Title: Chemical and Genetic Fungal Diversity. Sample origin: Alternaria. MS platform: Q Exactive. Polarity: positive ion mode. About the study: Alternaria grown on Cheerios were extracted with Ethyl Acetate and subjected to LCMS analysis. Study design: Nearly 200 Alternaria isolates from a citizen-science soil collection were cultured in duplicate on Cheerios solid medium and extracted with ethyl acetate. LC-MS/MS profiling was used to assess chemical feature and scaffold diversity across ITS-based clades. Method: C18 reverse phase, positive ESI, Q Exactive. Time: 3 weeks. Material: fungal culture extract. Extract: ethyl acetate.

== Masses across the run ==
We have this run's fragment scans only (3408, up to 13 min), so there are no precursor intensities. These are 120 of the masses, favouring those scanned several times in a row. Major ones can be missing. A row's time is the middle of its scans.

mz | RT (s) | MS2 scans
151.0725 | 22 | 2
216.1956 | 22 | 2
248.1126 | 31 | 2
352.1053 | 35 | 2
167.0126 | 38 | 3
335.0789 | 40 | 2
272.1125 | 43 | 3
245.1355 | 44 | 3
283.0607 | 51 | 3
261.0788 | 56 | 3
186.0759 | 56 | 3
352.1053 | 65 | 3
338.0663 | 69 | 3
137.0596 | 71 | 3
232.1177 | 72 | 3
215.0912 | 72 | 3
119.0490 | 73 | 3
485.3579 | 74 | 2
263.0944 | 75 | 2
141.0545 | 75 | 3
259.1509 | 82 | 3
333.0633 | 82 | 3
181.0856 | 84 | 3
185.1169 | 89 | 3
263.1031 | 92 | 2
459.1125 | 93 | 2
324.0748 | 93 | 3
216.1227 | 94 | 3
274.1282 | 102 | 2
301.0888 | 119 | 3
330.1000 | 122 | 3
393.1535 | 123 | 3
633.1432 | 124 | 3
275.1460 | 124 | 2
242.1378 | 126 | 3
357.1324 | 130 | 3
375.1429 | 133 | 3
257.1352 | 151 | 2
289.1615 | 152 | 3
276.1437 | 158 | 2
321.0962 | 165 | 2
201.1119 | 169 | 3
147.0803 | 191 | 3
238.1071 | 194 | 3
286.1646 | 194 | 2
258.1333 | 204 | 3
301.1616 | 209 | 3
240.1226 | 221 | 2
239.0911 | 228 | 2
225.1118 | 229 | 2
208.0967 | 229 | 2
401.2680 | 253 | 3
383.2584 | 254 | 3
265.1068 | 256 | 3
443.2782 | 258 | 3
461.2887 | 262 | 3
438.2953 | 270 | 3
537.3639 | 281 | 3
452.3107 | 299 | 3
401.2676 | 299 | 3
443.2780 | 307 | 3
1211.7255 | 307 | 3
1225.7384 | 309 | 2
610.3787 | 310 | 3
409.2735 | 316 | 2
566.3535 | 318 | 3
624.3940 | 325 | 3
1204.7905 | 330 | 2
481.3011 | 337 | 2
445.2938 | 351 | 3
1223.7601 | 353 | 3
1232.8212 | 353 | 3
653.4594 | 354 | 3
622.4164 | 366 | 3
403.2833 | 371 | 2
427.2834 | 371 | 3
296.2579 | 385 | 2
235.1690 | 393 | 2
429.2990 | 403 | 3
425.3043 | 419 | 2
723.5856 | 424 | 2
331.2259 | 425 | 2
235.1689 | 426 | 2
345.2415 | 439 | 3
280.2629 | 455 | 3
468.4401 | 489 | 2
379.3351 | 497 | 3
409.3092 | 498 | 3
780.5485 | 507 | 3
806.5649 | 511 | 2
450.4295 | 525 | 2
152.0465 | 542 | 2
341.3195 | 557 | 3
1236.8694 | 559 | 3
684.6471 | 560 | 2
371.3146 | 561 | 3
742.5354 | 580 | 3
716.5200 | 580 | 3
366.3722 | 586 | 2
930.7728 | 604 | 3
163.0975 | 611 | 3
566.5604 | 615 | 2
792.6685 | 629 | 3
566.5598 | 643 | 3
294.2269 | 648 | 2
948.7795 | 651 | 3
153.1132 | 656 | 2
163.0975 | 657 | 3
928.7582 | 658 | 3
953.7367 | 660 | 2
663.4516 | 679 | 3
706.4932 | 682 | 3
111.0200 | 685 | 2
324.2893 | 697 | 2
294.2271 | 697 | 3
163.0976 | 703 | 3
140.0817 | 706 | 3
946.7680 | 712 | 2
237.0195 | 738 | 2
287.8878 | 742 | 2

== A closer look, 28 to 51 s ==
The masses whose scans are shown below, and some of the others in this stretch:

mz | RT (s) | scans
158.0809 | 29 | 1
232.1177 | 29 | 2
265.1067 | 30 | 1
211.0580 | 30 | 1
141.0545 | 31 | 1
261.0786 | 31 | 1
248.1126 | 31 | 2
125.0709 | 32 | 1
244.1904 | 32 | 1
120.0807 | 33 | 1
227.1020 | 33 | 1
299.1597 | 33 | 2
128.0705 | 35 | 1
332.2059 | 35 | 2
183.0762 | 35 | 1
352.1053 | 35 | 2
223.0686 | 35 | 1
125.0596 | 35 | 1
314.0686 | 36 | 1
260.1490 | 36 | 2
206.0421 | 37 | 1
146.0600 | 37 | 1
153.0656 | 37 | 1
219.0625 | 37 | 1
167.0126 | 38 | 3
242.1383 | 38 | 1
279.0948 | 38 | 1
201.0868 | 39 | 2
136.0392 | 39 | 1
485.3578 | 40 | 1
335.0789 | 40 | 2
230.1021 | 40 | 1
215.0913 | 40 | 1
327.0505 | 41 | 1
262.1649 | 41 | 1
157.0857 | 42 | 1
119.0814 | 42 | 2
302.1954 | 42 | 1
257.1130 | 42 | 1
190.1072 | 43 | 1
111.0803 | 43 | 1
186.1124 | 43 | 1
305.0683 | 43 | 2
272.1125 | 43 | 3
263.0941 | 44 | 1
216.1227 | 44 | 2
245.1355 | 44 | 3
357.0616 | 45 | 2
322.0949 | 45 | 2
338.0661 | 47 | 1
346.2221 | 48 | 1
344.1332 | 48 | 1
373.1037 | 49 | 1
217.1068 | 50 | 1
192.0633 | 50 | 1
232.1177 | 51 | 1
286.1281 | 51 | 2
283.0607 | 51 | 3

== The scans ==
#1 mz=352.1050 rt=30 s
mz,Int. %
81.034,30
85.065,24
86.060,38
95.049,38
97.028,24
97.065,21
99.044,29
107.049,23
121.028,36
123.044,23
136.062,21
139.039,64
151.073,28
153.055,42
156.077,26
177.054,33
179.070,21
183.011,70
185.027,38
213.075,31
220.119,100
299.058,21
By mass alone: 156.077 C6H10N3O2+, 153.055 C8H9O3+, 139.039 C7H7O3+, 136.062 C5H6N5+, 123.044 C7H7O2+, 107.049 C7H7O+, 99.044 C5H7O2+, 97.065 C6H9O+, 97.028 C5H5O2+, 95.049 C6H7O+, 86.060 C4H8NO+, 85.065 C5H9O+, 81.034 C5H5O+. Formula: undetermined. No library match.

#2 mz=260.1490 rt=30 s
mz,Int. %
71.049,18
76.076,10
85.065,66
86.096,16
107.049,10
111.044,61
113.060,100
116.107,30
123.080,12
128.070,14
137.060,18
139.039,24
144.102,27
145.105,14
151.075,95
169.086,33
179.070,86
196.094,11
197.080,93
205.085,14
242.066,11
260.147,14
Best ion formula, uncertain: C12H22NO5+. Confidence 0.88.
Peaks: m/z 71.049 C4H7O+ (loss of C8H15NO4); m/z 76.076 C3H10NO+ (loss of C9H12O4); m/z 85.065 C5H9O+ (loss of C7H13NO4); m/z 86.096 C5H12N+ (loss of C7H10O5); m/z 107.049 C7H7O+; m/z 111.044 C6H7O2+ (loss of C6H15NO3); m/z 113.060 C6H9O2+ (loss of C6H13NO3); m/z 116.107 C6H14NO+ (loss of C6H8O4); m/z 123.080 C8H11O+ (loss of C4H11NO4); m/z 128.070 C6H10NO2+ (loss of C6H12O3); m/z 137.060 C8H9O2+; m/z 139.039 C7H7O3+; m/z 144.102 C7H14NO2+ (loss of C5H8O3); m/z 151.075 C9H11O2+; m/z 169.086 C9H13O3+ (loss of C3H9NO2); m/z 179.070 C10H11O3+; m/z 197.080 C10H13O4+; m/z 260.147 C12H22NO5+ (precursor)

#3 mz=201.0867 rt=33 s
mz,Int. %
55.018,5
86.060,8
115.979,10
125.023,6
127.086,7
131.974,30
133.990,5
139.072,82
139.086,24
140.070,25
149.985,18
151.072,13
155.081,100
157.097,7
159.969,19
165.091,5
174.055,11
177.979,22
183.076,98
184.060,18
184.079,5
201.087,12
C8H13N2O4+; most likely C8H12N2O4 as [M+H]+. No structure assigned. Confidence 0.74.
Peaks: m/z 55.018 C3H3O+ (loss of C5H10N2O3); m/z 86.060 C4H8NO+ (loss of C4H5NO3); m/z 125.023 C6H5O3+ (loss of C2H8N2O); m/z 127.086 C6H11N2O+ (loss of C2H2O3); m/z 139.086 C7H11N2O+ (loss of CH2O3); m/z 140.070 C7H10NO2+ (loss of CH3NO2); m/z 155.081 C7H11N2O2+ (loss of CH2O2); m/z 157.097 C7H13N2O2+ (loss of CO2); m/z 183.076 C8H11N2O3+ (loss of H2O); m/z 184.060 C8H10NO4+ (loss of NH3); m/z 201.087 C8H13N2O4+ (precursor)

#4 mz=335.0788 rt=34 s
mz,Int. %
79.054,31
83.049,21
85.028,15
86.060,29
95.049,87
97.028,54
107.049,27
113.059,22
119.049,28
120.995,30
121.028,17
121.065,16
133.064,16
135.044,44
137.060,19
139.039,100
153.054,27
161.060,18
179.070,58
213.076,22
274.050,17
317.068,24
Mass differences fit H2O to 317.068. By mass alone: 153.054 C8H9O3+, 139.039 C7H7O3+, 137.060 C8H9O2+, 121.065 C8H9O+, 113.059 C6H9O2+, 107.049 C7H7O+, 97.028 C5H5O2+, 95.049 C6H7O+, 86.060 C4H8NO+, 85.028 C4H5O2+, 83.049 C5H7O+, 79.054 C6H7+. Tentative formulas, best first: C16H16ClN2O4+ 0.32. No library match.

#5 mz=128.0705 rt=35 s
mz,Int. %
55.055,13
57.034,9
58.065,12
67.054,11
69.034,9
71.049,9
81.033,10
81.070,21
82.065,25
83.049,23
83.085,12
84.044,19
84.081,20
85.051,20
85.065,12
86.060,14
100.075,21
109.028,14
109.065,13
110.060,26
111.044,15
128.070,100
Ion formula C6H10NO2+; adduct and structure open. Confidence 1.00.
Peaks: m/z 55.055 C4H7+ (loss of C2H3NO2); m/z 57.034 C3H5O+ (loss of C3H5NO); m/z 58.065 C3H8N+ (loss of C3H2O2); m/z 67.054 C5H7+ (loss of CH3NO2); m/z 69.034 C4H5O+ (loss of C2H5NO); m/z 71.049 C4H7O+ (loss of C2H3NO); m/z 81.033 C5H5O+ (loss of CH5NO); m/z 82.065 C5H8N+ (loss of CH2O2); m/z 83.049 C5H7O+ (loss of CH3NO); m/z 84.044 C4H6NO+ (loss of C2H4O); m/z 84.081 C5H10N+ (loss of CO2); m/z 85.065 C5H9O+ (loss of HNCO); m/z 86.060 C4H8NO+ (loss of C2H2O); m/z 100.075 C5H10NO+ (loss of CO); m/z 110.060 C6H8NO+ (loss of H2O); m/z 111.044 C6H7O2+ (loss of NH3); m/z 128.070 C6H10NO2+ (precursor)

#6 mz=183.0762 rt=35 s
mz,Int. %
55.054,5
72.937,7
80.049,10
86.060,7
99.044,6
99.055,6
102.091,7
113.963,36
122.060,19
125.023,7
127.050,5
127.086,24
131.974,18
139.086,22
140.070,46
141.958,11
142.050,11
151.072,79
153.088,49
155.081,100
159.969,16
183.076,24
Elutes with scan 3, and the two masses fit one molecule, C8H12N2O4, as [M+H]+ there and [M+H-H2O]+ here. That would make the ion C8H11N2O3+.
Peaks: m/z 55.054 C4H7+ (loss of C4H4N2O3); m/z 80.049 C5H6N+ (loss of C3H5NO3); m/z 86.060 C4H8NO+ (loss of C4H3NO2); m/z 99.044 C5H7O2+ (loss of C3H4N2O); m/z 99.055 C4H7N2O+ (loss of C4H4O2); m/z 122.060 C7H8NO+ (loss of CH3NO2); m/z 125.023 C6H5O3+ (loss of C2H6N2); m/z 127.050 C5H7N2O2+ (loss of C3H4O); m/z 127.086 C6H11N2O+ (loss of C2O2); m/z 139.086 C7H11N2O+ (loss of CO2); m/z 140.070 C7H10NO2+ (loss of HNCO); m/z 142.050 C6H8NO3+ (loss of C2H3N); m/z 155.081 C7H11N2O2+ (loss of CO); m/z 183.076 C8H11N2O3+ (precursor)

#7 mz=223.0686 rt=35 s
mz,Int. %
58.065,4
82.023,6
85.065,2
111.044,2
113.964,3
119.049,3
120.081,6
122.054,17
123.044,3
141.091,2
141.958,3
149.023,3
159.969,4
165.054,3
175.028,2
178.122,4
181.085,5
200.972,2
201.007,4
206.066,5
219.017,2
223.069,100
Appears at about the same time as scan 3, and the two masses fit one molecule, C8H12N2O4, as [M+H]+ there and [M+Na]+ here. The ion is then C8H12N2NaO4+.

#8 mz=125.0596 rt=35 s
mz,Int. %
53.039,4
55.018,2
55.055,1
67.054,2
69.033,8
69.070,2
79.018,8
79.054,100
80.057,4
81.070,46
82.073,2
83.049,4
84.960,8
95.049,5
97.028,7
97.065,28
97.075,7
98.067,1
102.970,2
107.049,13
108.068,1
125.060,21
Ion formula C7H9O2+; adduct and structure open. Confidence 0.99.
Peaks: m/z 69.033 C4H5O+ (loss of C3H4O); m/z 79.018 C5H3O+ (loss of C2H6O); m/z 79.054 C6H7+ (loss of CH2O2); m/z 81.070 C6H9+ (loss of CO2); m/z 95.049 C6H7O+ (loss of CH2O); m/z 97.028 C5H5O2+ (loss of C2H4); m/z 97.065 C6H9O+ (loss of CO); m/z 107.049 C7H7O+ (loss of H2O); m/z 125.060 C7H9O2+ (precursor)

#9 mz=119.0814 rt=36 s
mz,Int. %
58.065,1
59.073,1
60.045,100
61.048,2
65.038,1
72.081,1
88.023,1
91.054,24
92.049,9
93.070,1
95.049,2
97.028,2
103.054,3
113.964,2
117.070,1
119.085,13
Ion formula C4H11N2O2+; adduct and structure open. Confidence 1.00.
Peaks: m/z 60.045 C2H6NO+ (loss of C2H5NO)

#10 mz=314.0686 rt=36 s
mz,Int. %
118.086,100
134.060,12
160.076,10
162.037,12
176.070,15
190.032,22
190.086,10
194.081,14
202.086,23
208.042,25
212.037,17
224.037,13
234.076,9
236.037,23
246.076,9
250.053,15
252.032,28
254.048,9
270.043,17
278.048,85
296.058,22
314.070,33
C13H16NO6S+; most likely C13H15NO6S as [M+H]+. No structure assigned. Confidence 0.83.
Peaks: m/z 118.086 C5H12NO2+ (loss of C8H4O4S); m/z 134.060 C8H8NO+ (loss of C5H8O5S); m/z 160.076 C10H10NO+ (loss of C3H6O5S); m/z 162.037 C9H8NS+ (loss of C4H8O6); m/z 176.070 C10H10NO2+ (loss of C3H6O4S); m/z 190.032 C10H8NOS+ (loss of C3H8O5); m/z 190.086 C11H12NO2+ (loss of C2H4O4S); m/z 194.081 C10H12NO3+ (loss of C3H4O3S); m/z 202.086 C12H12NO2+ (loss of CH4O4S); m/z 208.042 C10H10NO2S+ (loss of C3H6O4); m/z 212.037 C9H10NO3S+ (loss of C4H6O3); m/z 224.037 C10H10NO3S+ (loss of C3H6O3); m/z 234.076 C12H12NO4+ (loss of CH4O2S); m/z 236.037 C11H10NO3S+ (loss of C2H6O3); m/z 246.076 C13H12NO4+; m/z 250.053 C12H12NO3S+ (loss of CH2O2 + H2O); m/z 252.032 C11H10NO4S+ (loss of C2H6O2); m/z 254.048 C11H12NO4S+ (loss of C2H4O2); m/z 270.043 C11H12NO5S+ (loss of C2H4O); m/z 278.048 C13H12NO4S+ (loss of 2 H2O); m/z 296.058 C13H14NO5S+ (loss of H2O); m/z 314.070 C13H16NO6S+ (precursor)

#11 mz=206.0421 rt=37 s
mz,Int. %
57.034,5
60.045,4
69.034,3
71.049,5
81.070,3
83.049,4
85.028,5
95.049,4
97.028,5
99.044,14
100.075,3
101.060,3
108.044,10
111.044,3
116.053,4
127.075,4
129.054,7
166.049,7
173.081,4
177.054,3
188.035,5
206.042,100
Ion formula C8H9NNaO4+; adduct and structure open. This ion alone may not settle the call. Confidence 0.94.
Peaks: m/z 57.034 C3H5O+ (loss of C5H4NNaO3); m/z 60.045 C2H6NO+ (loss of C6H3NaO3); m/z 69.034 C4H5O+ (loss of C4H4NNaO3); m/z 71.049 C4H7O+ (loss of C4H2NNaO3); m/z 81.070 C6H9+ (loss of C2NNaO4); m/z 83.049 C5H7O+ (loss of C3H2NNaO3); m/z 85.028 C4H5O2+ (loss of C4H4NNaO2); m/z 95.049 C6H7O+ (loss of C2H2NNaO3); m/z 97.028 C5H5O2+ (loss of C3H4NNaO2); m/z 99.044 C5H7O2+ (loss of C3H2NNaO2); m/z 101.060 C5H9O2+ (loss of C3NNaO2); m/z 108.044 C6H6NO+ (loss of C2H3NaO3); m/z 111.044 C6H7O2+ (loss of C2H2NNaO2); m/z 129.054 C6H9O3+ (loss of C2NNaO); m/z 166.049 C8H8NO3+ (loss of HNaO); m/z 206.042 C8H9NNaO4+ (precursor)

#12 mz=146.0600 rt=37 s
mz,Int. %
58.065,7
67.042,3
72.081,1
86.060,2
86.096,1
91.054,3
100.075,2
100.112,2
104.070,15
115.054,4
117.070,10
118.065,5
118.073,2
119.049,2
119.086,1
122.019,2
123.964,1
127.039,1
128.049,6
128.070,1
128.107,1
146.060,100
Ion formula C9H8NO+; adduct and structure open.

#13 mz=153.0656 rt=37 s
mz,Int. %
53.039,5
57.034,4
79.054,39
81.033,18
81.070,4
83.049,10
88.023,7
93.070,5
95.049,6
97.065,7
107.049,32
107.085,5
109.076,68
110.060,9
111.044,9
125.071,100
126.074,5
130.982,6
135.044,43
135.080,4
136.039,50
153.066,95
C7H9N2O2+; most likely C7H8N2O2 as [M+H]+. No structure assigned. Confidence 0.93.
Peaks: m/z 53.039 C4H5+ (loss of C3H4N2O2); m/z 57.034 C3H5O+ (loss of C4H4N2O); m/z 79.054 C6H7+ (loss of CH2N2O2); m/z 81.033 C5H5O+ (loss of C2H4N2O); m/z 81.070 C6H9+ (loss of CN2O2); m/z 83.049 C5H7O+ (loss of C2H2N2O); m/z 95.049 C6H7O+ (loss of CH2N2O); m/z 97.065 C6H9O+ (loss of CN2O); m/z 109.076 C6H9N2+ (loss of CO2); m/z 110.060 C6H8NO+ (loss of HNCO); m/z 111.044 C6H7O2+ (loss of CH2N2); m/z 125.071 C6H9N2O+ (loss of CO); m/z 136.039 C7H6NO2+ (loss of NH3); m/z 153.066 C7H9N2O2+ (precursor)

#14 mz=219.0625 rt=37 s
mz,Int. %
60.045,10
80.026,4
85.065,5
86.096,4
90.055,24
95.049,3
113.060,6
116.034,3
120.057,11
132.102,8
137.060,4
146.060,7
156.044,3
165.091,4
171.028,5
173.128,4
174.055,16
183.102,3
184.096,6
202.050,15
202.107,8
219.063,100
By mass alone: 171.028 C7H7O5+, 137.060 C8H9O2+, 116.034 C4H6NO3+, 113.060 C6H9O2+, 95.049 C6H7O+, 90.055 C3H8NO2+, 86.096 C5H12N+, 85.065 C5H9O+, 60.045 C2H6NO+. Formula: undetermined. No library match.

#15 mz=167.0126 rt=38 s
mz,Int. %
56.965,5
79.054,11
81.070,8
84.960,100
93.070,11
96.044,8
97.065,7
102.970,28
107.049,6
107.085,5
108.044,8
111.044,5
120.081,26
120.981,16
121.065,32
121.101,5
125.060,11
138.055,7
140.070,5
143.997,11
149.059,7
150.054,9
Likely calcium adduct ion: CaC5H7N2O2+. A better scan would help confirm this. Confidence 0.84.

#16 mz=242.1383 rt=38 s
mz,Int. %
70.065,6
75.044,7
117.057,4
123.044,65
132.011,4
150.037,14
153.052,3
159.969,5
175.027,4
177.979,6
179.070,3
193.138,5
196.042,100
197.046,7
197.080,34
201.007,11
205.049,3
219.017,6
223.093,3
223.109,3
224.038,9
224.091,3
Ion formula C12H20NO4+; adduct and structure open. A better scan would help confirm this.

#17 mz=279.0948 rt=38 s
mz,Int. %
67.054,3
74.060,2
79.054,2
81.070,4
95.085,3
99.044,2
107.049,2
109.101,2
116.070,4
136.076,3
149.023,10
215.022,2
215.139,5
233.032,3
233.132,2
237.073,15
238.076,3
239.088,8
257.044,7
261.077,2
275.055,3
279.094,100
By mass alone: 136.076 C8H10NO+, 116.070 C5H10NO2+, 107.049 C7H7O+, 99.044 C5H7O2+, 95.085 C7H11+, 81.070 C6H9+, 79.054 C6H7+, 74.060 C3H8NO+, 67.054 C5H7+. Formula: undetermined. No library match.

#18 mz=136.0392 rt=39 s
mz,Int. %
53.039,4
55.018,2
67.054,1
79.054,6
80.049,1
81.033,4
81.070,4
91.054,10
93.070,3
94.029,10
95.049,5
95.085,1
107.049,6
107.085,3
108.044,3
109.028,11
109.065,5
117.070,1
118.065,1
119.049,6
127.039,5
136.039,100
Elutes with scan 13, and together they fit one molecule, C7H8N2O2, as [M+H]+ there and [M+H-NH3]+ here. So this ion is probably C7H6NO2+.

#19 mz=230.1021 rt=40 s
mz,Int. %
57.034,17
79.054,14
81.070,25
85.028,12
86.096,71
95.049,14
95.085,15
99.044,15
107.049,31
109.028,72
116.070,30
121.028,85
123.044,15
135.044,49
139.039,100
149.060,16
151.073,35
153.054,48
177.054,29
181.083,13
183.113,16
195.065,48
Ion formula C10H16NO5+; adduct and structure open. Confidence 1.00.
Peaks: m/z 57.034 C3H5O+ (loss of C7H11NO4); m/z 79.054 C6H7+ (loss of C4H9NO5); m/z 81.070 C6H9+ (loss of C4H7NO5); m/z 85.028 C4H5O2+ (loss of C6H11NO3); m/z 95.049 C6H7O+ (loss of C4H9NO4); m/z 95.085 C7H11+ (loss of C3H5NO5); m/z 99.044 C5H7O2+ (loss of C5H9NO3); m/z 107.049 C7H7O+ (loss of C3H9NO4); m/z 109.028 C6H5O2+ (loss of C4H11NO3); m/z 121.028 C7H5O2+; m/z 123.044 C7H7O2+ (loss of C3H9NO3); m/z 135.044 C8H7O2+; m/z 139.039 C7H7O3+ (loss of C3H9NO2); m/z 149.060 C9H9O2+; m/z 153.054 C8H9O3+ (loss of C2H7NO2); m/z 177.054 C10H9O3+ (loss of 2 H2O + NH3); m/z 195.065 C10H11O4+ (loss of H2O + NH3)

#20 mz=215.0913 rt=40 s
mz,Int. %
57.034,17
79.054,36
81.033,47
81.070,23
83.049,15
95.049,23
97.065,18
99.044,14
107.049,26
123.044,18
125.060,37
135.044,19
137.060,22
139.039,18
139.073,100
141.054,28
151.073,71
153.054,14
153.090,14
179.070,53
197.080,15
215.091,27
C10H15O5+; most likely C10H14O5 as [M+H]+. No structure assigned. Confidence 0.84.
Peaks: m/z 57.034 C3H5O+ (loss of C7H10O4); m/z 79.054 C6H7+ (loss of C4H8O5); m/z 81.033 C5H5O+ (loss of C5H10O4); m/z 81.070 C6H9+ (loss of C4H6O5); m/z 83.049 C5H7O+ (loss of C5H8O4); m/z 95.049 C6H7O+ (loss of C4H8O4); m/z 97.065 C6H9O+ (loss of C4H6O4); m/z 99.044 C5H7O2+ (loss of C5H8O3); m/z 107.049 C7H7O+ (loss of C3H8O4); m/z 123.044 C7H7O2+ (loss of C3H8O3); m/z 125.060 C7H9O2+ (loss of C3H6O3); m/z 135.044 C8H7O2+; m/z 137.060 C8H9O2+ (loss of C2H6O3); m/z 139.039 C7H7O3+ (loss of C3H8O2); m/z 141.054 C7H9O3+ (loss of C3H6O2); m/z 153.054 C8H9O3+ (loss of C2H6O2); m/z 179.070 C10H11O3+ (loss of 2 H2O); m/z 197.080 C10H13O4+ (loss of H2O); m/z 215.091 C10H15O5+ (precursor)
Ranked candidates for C10H14O5 [M+H]+: CC1OCC2=C(C(O)C(O)CC2=O)C1O (8%); Curvulalide, CC1OC(=O)C=CC(O)C=CC(O)C1O (4%); CC1OC(=O)C2C(O)C3OC3CC2C1O (3%); none of these (85%)

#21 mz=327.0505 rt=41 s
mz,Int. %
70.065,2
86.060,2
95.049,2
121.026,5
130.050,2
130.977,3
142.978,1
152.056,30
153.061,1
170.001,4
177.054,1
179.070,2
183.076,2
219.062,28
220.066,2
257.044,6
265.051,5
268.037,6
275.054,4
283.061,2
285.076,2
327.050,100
C12H16NaO7S+; most likely C12H16O7S as [M+Na]+. No structure assigned. Confidence 0.79.
Peaks: m/z 95.049 C6H7O+; m/z 121.026 C5H6NaO2+; m/z 130.977 C2H4NaO3S+ (loss of C10H12O4); m/z 179.070 C10H11O3+ (loss of C2H5NaO4S); m/z 219.062 C10H12NaO4+ (loss of C2H4O3S); m/z 257.044 C9H14NaO5S+ (loss of C3H2O2); m/z 265.051 C11H14NaO4S+ (loss of CH2O3); m/z 268.037 C10H13NaO5S+•; m/z 283.061 C11H16NaO5S+ (loss of CO2); m/z 327.050 C12H16NaO7S+ (precursor)

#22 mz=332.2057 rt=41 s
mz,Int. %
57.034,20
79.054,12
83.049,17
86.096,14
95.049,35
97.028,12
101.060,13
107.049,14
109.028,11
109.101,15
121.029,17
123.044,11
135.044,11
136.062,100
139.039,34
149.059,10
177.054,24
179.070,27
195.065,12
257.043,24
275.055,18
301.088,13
C16H30NO6+; most likely C16H26O6 as [M+NH4]+. No structure assigned. A better scan would help confirm this. Confidence 0.73.
Peaks: m/z 57.034 C3H5O+; m/z 79.054 C6H7+; m/z 83.049 C5H7O+; m/z 95.049 C6H7O+; m/z 97.028 C5H5O2+; m/z 101.060 C5H9O2+; m/z 107.049 C7H7O+; m/z 109.028 C6H5O2+; m/z 109.101 C8H13+; m/z 121.029 C7H5O2+; m/z 123.044 C7H7O2+; m/z 135.044 C8H7O2+; m/z 139.039 C7H7O3+; m/z 149.059 C9H9O2+; m/z 177.054 C10H9O3+; m/z 179.070 C10H11O3+

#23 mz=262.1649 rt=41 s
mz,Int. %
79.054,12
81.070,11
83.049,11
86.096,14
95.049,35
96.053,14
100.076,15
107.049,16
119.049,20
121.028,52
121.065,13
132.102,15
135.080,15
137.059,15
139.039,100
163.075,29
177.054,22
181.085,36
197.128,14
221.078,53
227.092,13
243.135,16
Best ion formula, uncertain: C12H24NO5+. This ion alone may not settle the call. Confidence 0.82.
Peaks: m/z 79.054 C6H7+; m/z 81.070 C6H9+ (loss of C6H15NO5); m/z 83.049 C5H7O+ (loss of C7H17NO4); m/z 86.096 C5H12N+ (loss of C7H12O5); m/z 95.049 C6H7O+; m/z 100.076 C5H10NO+ (loss of C7H14O4); m/z 107.049 C7H7O+; m/z 119.049 C8H7O+; m/z 121.028 C7H5O2+; m/z 121.065 C8H9O+; m/z 132.102 C6H14NO2+ (loss of C6H10O3); m/z 135.080 C9H11O+; m/z 137.059 C8H9O2+; m/z 139.039 C7H7O3+; m/z 163.075 C10H11O2+; m/z 181.085 C10H13O3+

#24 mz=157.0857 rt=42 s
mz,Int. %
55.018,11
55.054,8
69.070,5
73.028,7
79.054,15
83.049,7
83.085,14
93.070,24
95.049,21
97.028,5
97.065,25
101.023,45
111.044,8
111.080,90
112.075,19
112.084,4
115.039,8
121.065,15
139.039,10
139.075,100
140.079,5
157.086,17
Ion formula C8H13O3+; adduct and structure open. Confidence 1.00.
Peaks: m/z 55.018 C3H3O+ (loss of C5H10O2); m/z 55.054 C4H7+ (loss of C4H6O3); m/z 69.070 C5H9+ (loss of C3H4O3); m/z 73.028 C3H5O2+ (loss of C5H8O); m/z 79.054 C6H7+ (loss of C2H6O3); m/z 83.049 C5H7O+ (loss of C3H6O2); m/z 83.085 C6H11+ (loss of C2H2O3); m/z 93.070 C7H9+ (loss of CH2O2 + H2O); m/z 95.049 C6H7O+ (loss of C2H6O2); m/z 97.028 C5H5O2+ (loss of C3H8O); m/z 97.065 C6H9O+ (loss of C2H4O2); m/z 101.023 C4H5O3+ (loss of C4H8); m/z 111.044 C6H7O2+ (loss of C2H6O); m/z 111.080 C7H11O+ (loss of CH2O2); m/z 115.039 C5H7O3+ (loss of C3H6); m/z 121.065 C8H9O+ (loss of 2 H2O); m/z 139.075 C8H11O2+ (loss of H2O); m/z 157.086 C8H13O3+ (precursor)

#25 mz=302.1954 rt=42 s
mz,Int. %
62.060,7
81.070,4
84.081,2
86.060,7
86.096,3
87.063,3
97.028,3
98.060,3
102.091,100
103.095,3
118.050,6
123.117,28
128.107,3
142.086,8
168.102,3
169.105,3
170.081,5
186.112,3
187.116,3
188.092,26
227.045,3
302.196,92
[M+H]+ of C15H27NO5; best candidate, uncertain: CC1(C)CC(OC(=O)CCC(=O)O)CC(C)(C)N1CCO. Confidence 0.60.
Peaks: m/z 62.060 C2H8NO+; m/z 81.070 C6H9+; m/z 86.060 C4H8NO+; m/z 102.091 C5H12NO+; m/z 118.050 C4H8NO3+ (loss of C11H20O2); m/z 123.117 C9H15+ (loss of C6H13NO5); m/z 142.086 C7H12NO2+ (loss of C8H16O3); m/z 170.081 C8H12NO3+ (loss of C7H16O2); m/z 188.092 C8H14NO4+ (loss of C7H14O); m/z 302.196 C15H28NO5+ (precursor)
Ranked candidates for C15H27NO5 [M+H]+: CC1(C)CC(OC(=O)CCC(=O)O)CC(C)(C)N1CCO (60%); CC1(C)CC(O)CC(C)(C)N1CCOC(=O)CCC(=O)O (5%); CCON1C(C)(C)CC(OC(=O)CCC(=O)O)CC1(C)C (4%); CC(O)N1C(C)(C)CC(OC(=O)CCC(=O)O)CC1(C)C (3%); none of these (28%)

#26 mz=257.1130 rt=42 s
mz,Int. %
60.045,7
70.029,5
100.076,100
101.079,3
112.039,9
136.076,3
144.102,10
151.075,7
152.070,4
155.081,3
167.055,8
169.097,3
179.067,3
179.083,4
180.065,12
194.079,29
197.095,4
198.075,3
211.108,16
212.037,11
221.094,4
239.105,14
Best ion formula, uncertain: C11H17N2O5+. Confidence 0.64.
Peaks: m/z 60.045 C2H6NO+ (loss of C9H11NO4); m/z 70.029 C3H4NO+ (loss of C8H13NO4); m/z 100.076 C5H10NO+ (loss of C6H7NO4); m/z 112.039 C5H6NO2+ (loss of C6H11NO3); m/z 144.102 C7H14NO2+ (loss of C4H3NO3); m/z 151.075 C9H11O2+ (loss of C2H6N2O3); m/z 152.070 C8H10NO2+ (loss of C3H7NO3); m/z 180.065 C9H10NO3+ (loss of C2H7NO2); m/z 211.108 C10H15N2O3+ (loss of CH2O2)

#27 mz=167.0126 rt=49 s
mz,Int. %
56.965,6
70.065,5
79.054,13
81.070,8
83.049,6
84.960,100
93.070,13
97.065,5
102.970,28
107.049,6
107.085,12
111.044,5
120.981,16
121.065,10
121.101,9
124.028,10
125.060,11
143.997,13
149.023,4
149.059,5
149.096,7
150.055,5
Likely calcium adduct ion: CaC5H7N2O2+. A better scan would help confirm this. Confidence 0.87.

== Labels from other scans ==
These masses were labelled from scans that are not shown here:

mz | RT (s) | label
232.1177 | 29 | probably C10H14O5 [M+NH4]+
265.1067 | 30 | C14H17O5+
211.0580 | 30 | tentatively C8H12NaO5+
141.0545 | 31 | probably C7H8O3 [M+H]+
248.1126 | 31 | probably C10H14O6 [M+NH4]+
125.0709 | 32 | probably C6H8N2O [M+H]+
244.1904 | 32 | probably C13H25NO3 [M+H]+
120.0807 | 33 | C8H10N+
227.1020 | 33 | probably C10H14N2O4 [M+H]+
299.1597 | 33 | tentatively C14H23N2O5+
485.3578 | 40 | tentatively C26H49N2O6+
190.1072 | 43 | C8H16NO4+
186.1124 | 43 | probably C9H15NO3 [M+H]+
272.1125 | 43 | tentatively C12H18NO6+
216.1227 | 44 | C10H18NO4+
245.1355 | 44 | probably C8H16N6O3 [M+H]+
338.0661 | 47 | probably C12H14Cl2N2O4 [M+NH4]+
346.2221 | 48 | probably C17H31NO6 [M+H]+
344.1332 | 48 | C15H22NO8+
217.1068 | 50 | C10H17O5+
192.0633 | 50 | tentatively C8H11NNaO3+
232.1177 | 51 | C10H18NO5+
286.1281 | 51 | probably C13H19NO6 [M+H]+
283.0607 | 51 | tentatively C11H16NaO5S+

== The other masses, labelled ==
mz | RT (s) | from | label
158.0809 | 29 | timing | probably [M+NH4]+ of the molecule that gives 141.0545 (C7H8O3)
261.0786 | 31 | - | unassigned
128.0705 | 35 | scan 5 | C6H10NO2+
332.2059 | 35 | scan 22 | probably C16H26O6 [M+NH4]+
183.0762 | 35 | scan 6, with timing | probably [M+H-H2O]+ of the molecule that gives 201.0868 (C8H12N2O4)
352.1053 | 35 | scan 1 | unassigned
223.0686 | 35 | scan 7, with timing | probably [M+Na]+ of the molecule that gives 201.0868 (C8H12N2O4)
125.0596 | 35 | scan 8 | C7H9O2+
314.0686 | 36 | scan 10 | probably C13H15NO6S [M+H]+
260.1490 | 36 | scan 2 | tentatively C12H22NO5+
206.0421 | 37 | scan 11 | probably C8H9NNaO4+
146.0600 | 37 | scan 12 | probably C9H8NO+
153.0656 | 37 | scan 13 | probably C7H8N2O2 [M+H]+
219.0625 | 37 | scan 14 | unassigned
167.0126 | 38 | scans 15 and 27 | probably a calcium adduct ion
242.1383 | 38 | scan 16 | probably C12H20NO4+
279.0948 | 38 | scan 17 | unassigned
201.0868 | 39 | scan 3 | probably C8H12N2O4 [M+H]+
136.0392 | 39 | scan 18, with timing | probably [M+H-NH3]+ of the molecule that gives 153.0656 (C7H8N2O2)
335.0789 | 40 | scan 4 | unassigned
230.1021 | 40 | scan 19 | C10H16NO5+
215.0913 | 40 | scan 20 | probably C10H14O5 [M+H]+
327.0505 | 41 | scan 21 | probably C12H16O7S [M+Na]+
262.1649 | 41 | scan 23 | tentatively C12H24NO5+
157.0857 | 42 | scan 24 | C8H13O3+
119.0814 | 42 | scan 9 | C4H11N2O2+
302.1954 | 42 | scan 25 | tentatively CC1(C)CC(OC(=O)CCC(=O)O)CC(C)(C)N1CCO, C15H27NO5 [M+H]+, usually a lab contaminant
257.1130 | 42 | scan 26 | tentatively C11H17N2O5+
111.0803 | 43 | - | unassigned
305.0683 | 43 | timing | probably [M+H]+ of the molecule that gives 327.0505 (C12H16O7S)
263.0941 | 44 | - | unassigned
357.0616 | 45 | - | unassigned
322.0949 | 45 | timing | probably [M+NH4]+ of the molecule that gives 327.0505 (C12H16O7S)
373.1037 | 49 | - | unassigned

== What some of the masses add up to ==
- At 31 s, 2 masses probably come from one molecule, C7H8O3: 141.0545 [M+H]+ and 158.0809 [M+NH4]+.
- At 37 s, 2 masses probably come from one molecule, C7H8N2O2: 153.0656 [M+H]+ and 136.0392 [M+H-NH3]+.
- At 39 s, 3 masses probably come from one molecule, C8H12N2O4: 201.0868 [M+H]+, 223.0686 [M+Na]+ and 183.0762 [M+H-H2O]+.
- At 41 s, 3 masses probably come from one molecule, C12H16O7S: 327.0505 [M+Na]+, 305.0683 [M+H]+ and 322.0949 [M+NH4]+.